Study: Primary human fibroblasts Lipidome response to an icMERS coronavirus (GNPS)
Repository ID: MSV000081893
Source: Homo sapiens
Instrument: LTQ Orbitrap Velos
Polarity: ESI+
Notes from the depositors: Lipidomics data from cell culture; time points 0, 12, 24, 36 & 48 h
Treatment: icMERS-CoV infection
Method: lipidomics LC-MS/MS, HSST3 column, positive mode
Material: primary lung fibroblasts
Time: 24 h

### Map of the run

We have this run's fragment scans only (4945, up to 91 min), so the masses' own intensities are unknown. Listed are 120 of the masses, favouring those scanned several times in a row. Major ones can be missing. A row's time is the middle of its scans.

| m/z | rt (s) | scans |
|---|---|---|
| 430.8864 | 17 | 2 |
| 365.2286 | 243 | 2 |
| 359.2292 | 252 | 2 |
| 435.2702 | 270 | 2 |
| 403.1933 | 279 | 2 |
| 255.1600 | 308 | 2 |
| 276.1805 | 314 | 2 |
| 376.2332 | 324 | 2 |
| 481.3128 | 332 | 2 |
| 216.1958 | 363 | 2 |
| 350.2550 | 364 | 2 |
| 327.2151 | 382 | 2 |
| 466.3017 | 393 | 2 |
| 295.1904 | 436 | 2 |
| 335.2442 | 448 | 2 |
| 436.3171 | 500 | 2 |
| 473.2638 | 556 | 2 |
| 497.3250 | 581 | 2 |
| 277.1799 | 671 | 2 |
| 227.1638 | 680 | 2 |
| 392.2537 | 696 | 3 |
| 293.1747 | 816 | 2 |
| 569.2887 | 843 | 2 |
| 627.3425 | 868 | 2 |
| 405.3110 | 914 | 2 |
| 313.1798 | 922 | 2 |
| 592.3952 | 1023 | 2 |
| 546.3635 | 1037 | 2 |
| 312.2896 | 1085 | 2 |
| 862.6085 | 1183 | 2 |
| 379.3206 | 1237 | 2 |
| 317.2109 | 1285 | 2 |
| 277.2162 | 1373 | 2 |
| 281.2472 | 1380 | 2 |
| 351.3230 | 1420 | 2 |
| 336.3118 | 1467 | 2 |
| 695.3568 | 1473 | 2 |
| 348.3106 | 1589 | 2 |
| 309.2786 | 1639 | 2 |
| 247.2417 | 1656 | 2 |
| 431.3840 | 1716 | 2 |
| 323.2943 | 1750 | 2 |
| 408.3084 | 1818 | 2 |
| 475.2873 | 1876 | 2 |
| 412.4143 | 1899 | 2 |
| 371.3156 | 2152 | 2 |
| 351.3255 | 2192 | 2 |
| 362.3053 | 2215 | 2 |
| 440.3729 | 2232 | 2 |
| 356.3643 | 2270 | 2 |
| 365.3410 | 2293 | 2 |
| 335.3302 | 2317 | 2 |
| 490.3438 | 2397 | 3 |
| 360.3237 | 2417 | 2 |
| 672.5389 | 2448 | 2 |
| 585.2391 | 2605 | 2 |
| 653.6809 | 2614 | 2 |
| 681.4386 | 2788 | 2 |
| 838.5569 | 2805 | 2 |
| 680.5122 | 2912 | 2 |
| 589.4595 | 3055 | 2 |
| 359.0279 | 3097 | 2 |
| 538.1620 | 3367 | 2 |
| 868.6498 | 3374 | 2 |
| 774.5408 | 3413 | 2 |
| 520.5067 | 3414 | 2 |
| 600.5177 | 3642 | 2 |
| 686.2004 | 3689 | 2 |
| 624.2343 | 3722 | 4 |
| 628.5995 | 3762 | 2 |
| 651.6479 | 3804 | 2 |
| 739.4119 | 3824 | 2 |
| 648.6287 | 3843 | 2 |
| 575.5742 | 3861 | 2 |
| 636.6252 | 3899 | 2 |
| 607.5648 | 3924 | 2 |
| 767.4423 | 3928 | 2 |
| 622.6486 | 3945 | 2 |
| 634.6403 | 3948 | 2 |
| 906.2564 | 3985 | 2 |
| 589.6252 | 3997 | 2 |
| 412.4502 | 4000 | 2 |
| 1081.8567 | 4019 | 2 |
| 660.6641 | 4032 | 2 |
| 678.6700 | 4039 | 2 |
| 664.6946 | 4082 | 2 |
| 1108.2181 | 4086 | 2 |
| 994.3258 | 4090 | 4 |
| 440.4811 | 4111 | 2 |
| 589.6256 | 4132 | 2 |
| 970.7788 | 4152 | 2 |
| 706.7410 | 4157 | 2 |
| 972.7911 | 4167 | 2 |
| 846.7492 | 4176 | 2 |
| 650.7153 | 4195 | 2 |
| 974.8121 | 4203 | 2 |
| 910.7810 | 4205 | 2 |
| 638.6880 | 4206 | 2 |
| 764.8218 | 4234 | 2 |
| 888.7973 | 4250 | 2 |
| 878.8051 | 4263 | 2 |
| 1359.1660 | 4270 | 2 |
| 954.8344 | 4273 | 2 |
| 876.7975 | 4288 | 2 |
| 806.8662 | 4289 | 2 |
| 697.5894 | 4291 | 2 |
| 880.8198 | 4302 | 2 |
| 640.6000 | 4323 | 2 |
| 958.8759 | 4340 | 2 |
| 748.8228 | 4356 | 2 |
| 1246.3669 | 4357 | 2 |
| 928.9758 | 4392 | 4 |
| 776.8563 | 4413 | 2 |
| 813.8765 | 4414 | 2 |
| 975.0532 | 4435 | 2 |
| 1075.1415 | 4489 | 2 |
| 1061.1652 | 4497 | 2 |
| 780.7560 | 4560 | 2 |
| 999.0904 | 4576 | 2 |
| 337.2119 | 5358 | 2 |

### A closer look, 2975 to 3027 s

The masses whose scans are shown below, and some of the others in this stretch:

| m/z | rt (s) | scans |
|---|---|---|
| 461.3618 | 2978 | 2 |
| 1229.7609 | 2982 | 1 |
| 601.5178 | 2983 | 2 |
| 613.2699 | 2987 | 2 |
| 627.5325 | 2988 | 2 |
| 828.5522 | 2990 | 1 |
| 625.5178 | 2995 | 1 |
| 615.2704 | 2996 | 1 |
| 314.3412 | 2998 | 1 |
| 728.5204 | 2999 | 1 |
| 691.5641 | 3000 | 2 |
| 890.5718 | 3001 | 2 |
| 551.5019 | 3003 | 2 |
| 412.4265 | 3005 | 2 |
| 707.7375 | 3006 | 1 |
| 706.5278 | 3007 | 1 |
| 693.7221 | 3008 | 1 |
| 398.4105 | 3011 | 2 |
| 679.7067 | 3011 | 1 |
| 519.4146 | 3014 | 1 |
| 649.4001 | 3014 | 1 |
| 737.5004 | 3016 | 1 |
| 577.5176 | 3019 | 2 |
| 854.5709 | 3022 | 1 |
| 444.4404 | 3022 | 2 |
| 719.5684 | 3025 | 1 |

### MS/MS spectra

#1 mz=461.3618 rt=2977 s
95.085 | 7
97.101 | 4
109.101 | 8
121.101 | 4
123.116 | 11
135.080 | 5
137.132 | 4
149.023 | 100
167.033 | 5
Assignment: Likely formula C29H48O4 ([M+H]+, ion C29H49O4+). Estimated probability 0.87. Class: Benzene and substituted derivatives.
Annotated peaks:
  167.033 C8H7O4+
  149.023 C8H5O3+
  137.132 C10H17+
  135.080 C9H11O+
  123.116 C9H15+
  121.101 C9H13+
  109.101 C8H13+
  97.101 C7H13+
  95.085 C7H11+
Structure candidates for C29H48O4 [M+H]+, most likely first:
  1-O-decyl 2-O-undecyl benzene-1,2-dicarboxylate, CCCCCCCCCCCOC(=O)c1ccccc1C(=O)OCCCCCCCCCC, p=0.19
  2-henicosoxycarbonylbenzoic acid, CCCCCCCCCCCCCCCCCCCCCOC(=O)c1ccccc1C(=O)O, p=0.07
  1-O-decyl 2-O-(9-methyldecyl) benzene-1,2-dicarboxylate, CCCCCCCCCCOC(=O)c1ccccc1C(=O)OCCCCCCCCC(C)C, p=0.03
  not listed, p=0.71

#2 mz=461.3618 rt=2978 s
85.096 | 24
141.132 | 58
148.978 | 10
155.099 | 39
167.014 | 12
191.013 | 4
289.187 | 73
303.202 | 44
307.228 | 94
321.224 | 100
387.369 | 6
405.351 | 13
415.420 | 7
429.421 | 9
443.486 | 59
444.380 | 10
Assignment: Composition C29H49O4+; not identified further. This scan alone may not settle the call. Some main peaks are unassigned, so the spectrum may be mixed.

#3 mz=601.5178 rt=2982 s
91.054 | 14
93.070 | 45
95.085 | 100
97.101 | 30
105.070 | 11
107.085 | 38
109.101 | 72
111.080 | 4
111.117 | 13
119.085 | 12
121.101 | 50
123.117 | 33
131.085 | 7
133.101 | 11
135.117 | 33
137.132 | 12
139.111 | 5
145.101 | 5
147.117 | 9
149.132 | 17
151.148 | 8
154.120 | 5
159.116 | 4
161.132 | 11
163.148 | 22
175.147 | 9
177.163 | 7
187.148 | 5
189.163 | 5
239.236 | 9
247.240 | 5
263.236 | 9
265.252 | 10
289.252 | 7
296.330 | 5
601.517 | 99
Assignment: Likely formula C39H70O5 ([M+H-H2O]+, ion C39H69O4+). Estimated probability 0.82.
Annotated peaks:
  601.517 C39H69O4+ precursor
  289.252 C20H33O+
  265.252 C18H33O+
  263.236 C18H31O+
  247.240 C18H31+
  239.236 C16H31O+
  189.163 C14H21+
  187.148 C14H19+
  177.163 C13H21+
  175.147 C13H19+
  163.148 C12H19+
  161.132 C12H17+
  159.116 C12H15+
  151.148 C11H19+
  149.132 C11H17+
  147.117 C11H15+
  145.101 C11H13+
  139.111 C9H15O+
  137.132 C10H17+
  135.117 C10H15+
  133.101 C10H13+
  131.085 C10H11+
  123.117 C9H15+
  121.101 C9H13+
  119.085 C9H11+
  111.117 C8H15+
  111.080 C7H11O+
  109.101 C8H13+
  107.085 C8H11+
  105.070 C8H9+
  97.101 C7H13+
  95.085 C7H11+
  93.070 C7H9+
  91.054 C7H7+

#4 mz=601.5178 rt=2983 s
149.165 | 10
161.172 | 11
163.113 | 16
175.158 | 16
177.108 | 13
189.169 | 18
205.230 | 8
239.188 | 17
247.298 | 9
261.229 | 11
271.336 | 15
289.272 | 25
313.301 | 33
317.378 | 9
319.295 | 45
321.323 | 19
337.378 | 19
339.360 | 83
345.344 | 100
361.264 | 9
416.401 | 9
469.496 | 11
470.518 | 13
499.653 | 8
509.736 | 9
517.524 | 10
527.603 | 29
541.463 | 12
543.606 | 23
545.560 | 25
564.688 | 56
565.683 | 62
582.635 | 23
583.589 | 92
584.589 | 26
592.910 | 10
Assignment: Ion formula probably C39H69O4+.

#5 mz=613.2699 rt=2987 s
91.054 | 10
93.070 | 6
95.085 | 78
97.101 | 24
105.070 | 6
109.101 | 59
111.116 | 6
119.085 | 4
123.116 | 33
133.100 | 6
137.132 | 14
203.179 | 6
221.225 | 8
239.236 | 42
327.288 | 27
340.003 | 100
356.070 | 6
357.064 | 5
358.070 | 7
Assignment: Fragments with one fitting formula: 137.132 C10H17+, 111.116 C8H15+, 109.101 C8H13+, 105.070 C8H9+, 97.101 C7H13+, 95.085 C7H11+, 93.070 C7H9+, 91.054 C7H7+.

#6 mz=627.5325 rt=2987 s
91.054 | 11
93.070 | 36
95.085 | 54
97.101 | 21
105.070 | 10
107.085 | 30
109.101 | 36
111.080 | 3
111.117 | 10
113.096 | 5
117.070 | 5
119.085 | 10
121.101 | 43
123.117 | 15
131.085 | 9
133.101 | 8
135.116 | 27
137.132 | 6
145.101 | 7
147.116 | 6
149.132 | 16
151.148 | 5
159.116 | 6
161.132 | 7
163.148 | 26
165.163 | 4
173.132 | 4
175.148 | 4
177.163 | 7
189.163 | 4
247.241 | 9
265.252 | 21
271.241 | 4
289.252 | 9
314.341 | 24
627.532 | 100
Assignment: Likely formula C41H72O5 ([M+H-H2O]+, ion C41H71O4+). Estimated probability 0.99. Class: Glycerolipids.
Annotated peaks:
  627.532 C41H71O4+ precursor
  289.252 C20H33O+
  271.241 C20H31+
  265.252 C18H33O+
  247.241 C18H31+
  189.163 C14H21+
  177.163 C13H21+
  175.148 C13H19+
  173.132 C13H17+
  165.163 C12H21+
  163.148 C12H19+
  161.132 C12H17+
  159.116 C12H15+
  151.148 C11H19+
  149.132 C11H17+
  147.116 C11H15+
  145.101 C11H13+
  137.132 C10H17+
  135.116 C10H15+
  133.101 C10H13+
  131.085 C10H11+
  123.117 C9H15+
  121.101 C9H13+
  119.085 C9H11+
  117.070 C9H9+
  113.096 C7H13O+
  111.117 C8H15+
  111.080 C7H11O+
  109.101 C8H13+
  107.085 C8H11+
  105.070 C8H9+
  97.101 C7H13+
  95.085 C7H11+
  93.070 C7H9+
  91.054 C7H7+

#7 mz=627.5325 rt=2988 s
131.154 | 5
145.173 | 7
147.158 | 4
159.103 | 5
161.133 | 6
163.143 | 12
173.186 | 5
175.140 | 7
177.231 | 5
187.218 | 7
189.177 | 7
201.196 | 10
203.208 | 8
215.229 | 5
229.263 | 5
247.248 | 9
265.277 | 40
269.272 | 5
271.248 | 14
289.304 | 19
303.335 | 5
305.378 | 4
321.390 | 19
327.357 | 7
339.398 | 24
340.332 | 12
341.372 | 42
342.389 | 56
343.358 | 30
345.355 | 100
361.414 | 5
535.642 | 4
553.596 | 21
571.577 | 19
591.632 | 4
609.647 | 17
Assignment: Composition C41H71O4+; not identified further. This scan alone may not settle the call.

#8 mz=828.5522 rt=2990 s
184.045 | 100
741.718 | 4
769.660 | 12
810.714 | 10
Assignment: Ion formula probably C48H79NO8P+.

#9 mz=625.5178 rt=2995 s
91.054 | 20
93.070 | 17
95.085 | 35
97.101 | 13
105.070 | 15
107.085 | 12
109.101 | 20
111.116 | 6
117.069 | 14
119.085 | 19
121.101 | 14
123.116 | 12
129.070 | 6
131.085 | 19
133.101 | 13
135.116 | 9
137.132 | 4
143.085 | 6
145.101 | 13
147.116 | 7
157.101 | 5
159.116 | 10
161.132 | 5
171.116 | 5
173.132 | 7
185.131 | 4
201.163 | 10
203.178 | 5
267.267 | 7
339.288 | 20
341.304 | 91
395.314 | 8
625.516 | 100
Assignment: Ion formula probably C41H69O4+. Estimated probability 0.57. Class: Glycerolipids.
Annotated peaks:
  625.516 C41H69O4+ precursor
  395.314 C24H43O4+
  341.304 C21H41O3+
  339.288 C21H39O3+
  267.267 C18H35O+
  203.178 C15H23+
  201.163 C15H21+
  185.131 C14H17+
  173.132 C13H17+
  171.116 C13H15+
  161.132 C12H17+
  159.116 C12H15+
  157.101 C12H13+
  147.116 C11H15+
  145.101 C11H13+
  143.085 C11H11+
  137.132 C10H17+
  135.116 C10H15+
  133.101 C10H13+
  131.085 C10H11+
  129.070 C10H9+
  123.116 C9H15+
  121.101 C9H13+
  119.085 C9H11+
  117.069 C9H9+
  111.116 C8H15+
  109.101 C8H13+
  107.085 C8H11+
  105.070 C8H9+
  97.101 C7H13+
  95.085 C7H11+
  93.070 C7H9+
  91.054 C7H7+

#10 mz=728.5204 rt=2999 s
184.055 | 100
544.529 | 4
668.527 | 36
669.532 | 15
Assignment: Ion formula probably C40H75NO8P+. This scan alone may not settle the call. Some main peaks are unassigned, so the spectrum may be mixed.

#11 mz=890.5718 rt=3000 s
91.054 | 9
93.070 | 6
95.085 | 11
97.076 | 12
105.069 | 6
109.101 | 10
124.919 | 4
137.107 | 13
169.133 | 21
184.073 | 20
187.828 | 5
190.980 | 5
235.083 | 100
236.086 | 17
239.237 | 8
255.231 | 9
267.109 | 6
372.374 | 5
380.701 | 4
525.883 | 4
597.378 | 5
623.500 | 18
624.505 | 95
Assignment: Fragments with one fitting formula: 137.107 C8H13N2+, 109.101 C8H13+, 97.076 C5H9N2+, 93.070 C7H9+, 91.054 C7H7+.

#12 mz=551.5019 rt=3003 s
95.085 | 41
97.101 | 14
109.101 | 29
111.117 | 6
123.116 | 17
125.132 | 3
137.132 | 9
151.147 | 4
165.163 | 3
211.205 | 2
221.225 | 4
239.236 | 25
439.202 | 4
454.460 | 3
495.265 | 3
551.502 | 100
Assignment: Composition C35H67O4+; not identified further. Estimated probability 1.00. Class: Glycerolipids.
Annotated peaks:
  551.502 C35H67O4+ precursor
  239.236 C16H31O+
  221.225 C16H29+
  211.205 C14H27O+
  165.163 C12H21+
  151.147 C11H19+
  137.132 C10H17+
  125.132 C9H17+
  123.116 C9H15+
  111.117 C8H15+
  109.101 C8H13+
  97.101 C7H13+
  95.085 C7H11+

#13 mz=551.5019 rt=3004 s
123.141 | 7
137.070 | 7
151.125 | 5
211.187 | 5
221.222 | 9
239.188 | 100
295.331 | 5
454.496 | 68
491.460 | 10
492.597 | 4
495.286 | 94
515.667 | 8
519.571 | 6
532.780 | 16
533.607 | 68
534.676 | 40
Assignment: Composition C35H67O4+; not identified further. This scan alone may not settle the call.

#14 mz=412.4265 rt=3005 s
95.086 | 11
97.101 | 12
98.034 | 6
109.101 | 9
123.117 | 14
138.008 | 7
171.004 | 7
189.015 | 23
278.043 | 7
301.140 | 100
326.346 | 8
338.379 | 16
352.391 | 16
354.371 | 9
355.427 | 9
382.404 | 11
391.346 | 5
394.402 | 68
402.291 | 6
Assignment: Fragments with one fitting formula: 123.117 C9H15+, 109.101 C8H13+, 97.101 C7H13+, 95.086 C7H11+.

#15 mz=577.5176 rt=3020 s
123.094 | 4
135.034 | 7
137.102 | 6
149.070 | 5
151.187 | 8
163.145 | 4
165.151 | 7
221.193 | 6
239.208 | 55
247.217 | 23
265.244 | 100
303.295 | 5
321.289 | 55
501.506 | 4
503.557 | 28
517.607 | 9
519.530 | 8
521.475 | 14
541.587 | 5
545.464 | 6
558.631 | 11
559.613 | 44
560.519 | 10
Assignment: Ion formula probably C37H69O4+. This scan alone may not settle the call.

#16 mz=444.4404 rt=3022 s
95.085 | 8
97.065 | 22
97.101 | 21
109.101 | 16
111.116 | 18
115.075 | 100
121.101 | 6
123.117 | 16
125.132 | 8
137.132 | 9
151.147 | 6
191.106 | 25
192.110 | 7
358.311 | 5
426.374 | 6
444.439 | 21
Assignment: Fragments with one fitting formula: 125.132 C9H17+, 123.117 C9H15+, 121.101 C9H13+, 111.116 C8H15+, 109.101 C8H13+, 97.101 C7H13+, 95.085 C7H11+. Ranked ion formulas (unconfirmed): C27H58NO3+, score 0.46.

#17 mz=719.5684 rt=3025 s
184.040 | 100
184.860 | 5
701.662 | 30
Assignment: Tentatively the lipid SM 34:1;O3 (C39H79N2O7P, [M+H]+). This scan alone may not settle the call. Estimated probability 0.69.
Annotated peaks:
  184.040 C11H6NO2+

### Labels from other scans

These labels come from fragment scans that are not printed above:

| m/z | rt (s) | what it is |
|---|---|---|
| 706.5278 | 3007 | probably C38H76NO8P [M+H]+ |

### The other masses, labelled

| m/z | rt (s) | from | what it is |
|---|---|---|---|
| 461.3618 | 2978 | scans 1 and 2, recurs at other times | probably C29H48O4 [M+H]+ (perhaps background, or a peak's tail) |
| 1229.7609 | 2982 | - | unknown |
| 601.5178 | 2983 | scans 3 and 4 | probably C39H70O5 [M+H-H2O]+ |
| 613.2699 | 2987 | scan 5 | unknown |
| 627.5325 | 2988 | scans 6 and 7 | probably C41H72O5 [M+H-H2O]+ |
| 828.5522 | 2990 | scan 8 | tentatively C48H79NO8P+ |
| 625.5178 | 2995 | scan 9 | tentatively C41H69O4+ |
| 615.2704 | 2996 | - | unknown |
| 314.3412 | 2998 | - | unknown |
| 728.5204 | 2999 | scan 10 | tentatively C40H75NO8P+ (the spectrum may be mixed) |
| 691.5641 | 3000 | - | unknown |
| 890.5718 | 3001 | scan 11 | unknown |
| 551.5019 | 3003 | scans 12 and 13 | C35H67O4+ |
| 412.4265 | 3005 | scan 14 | unknown |
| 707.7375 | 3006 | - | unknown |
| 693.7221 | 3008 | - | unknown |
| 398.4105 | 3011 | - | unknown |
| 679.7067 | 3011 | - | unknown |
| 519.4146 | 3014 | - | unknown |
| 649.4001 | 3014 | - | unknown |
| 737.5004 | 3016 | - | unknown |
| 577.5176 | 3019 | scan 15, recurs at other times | tentatively C37H69O4+ (perhaps background, or a peak's tail) |
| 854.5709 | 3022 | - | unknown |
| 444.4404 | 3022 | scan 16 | unknown |
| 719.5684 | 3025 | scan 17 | tentatively SM 34:1;O3, C39H79N2O7P [M+H]+ |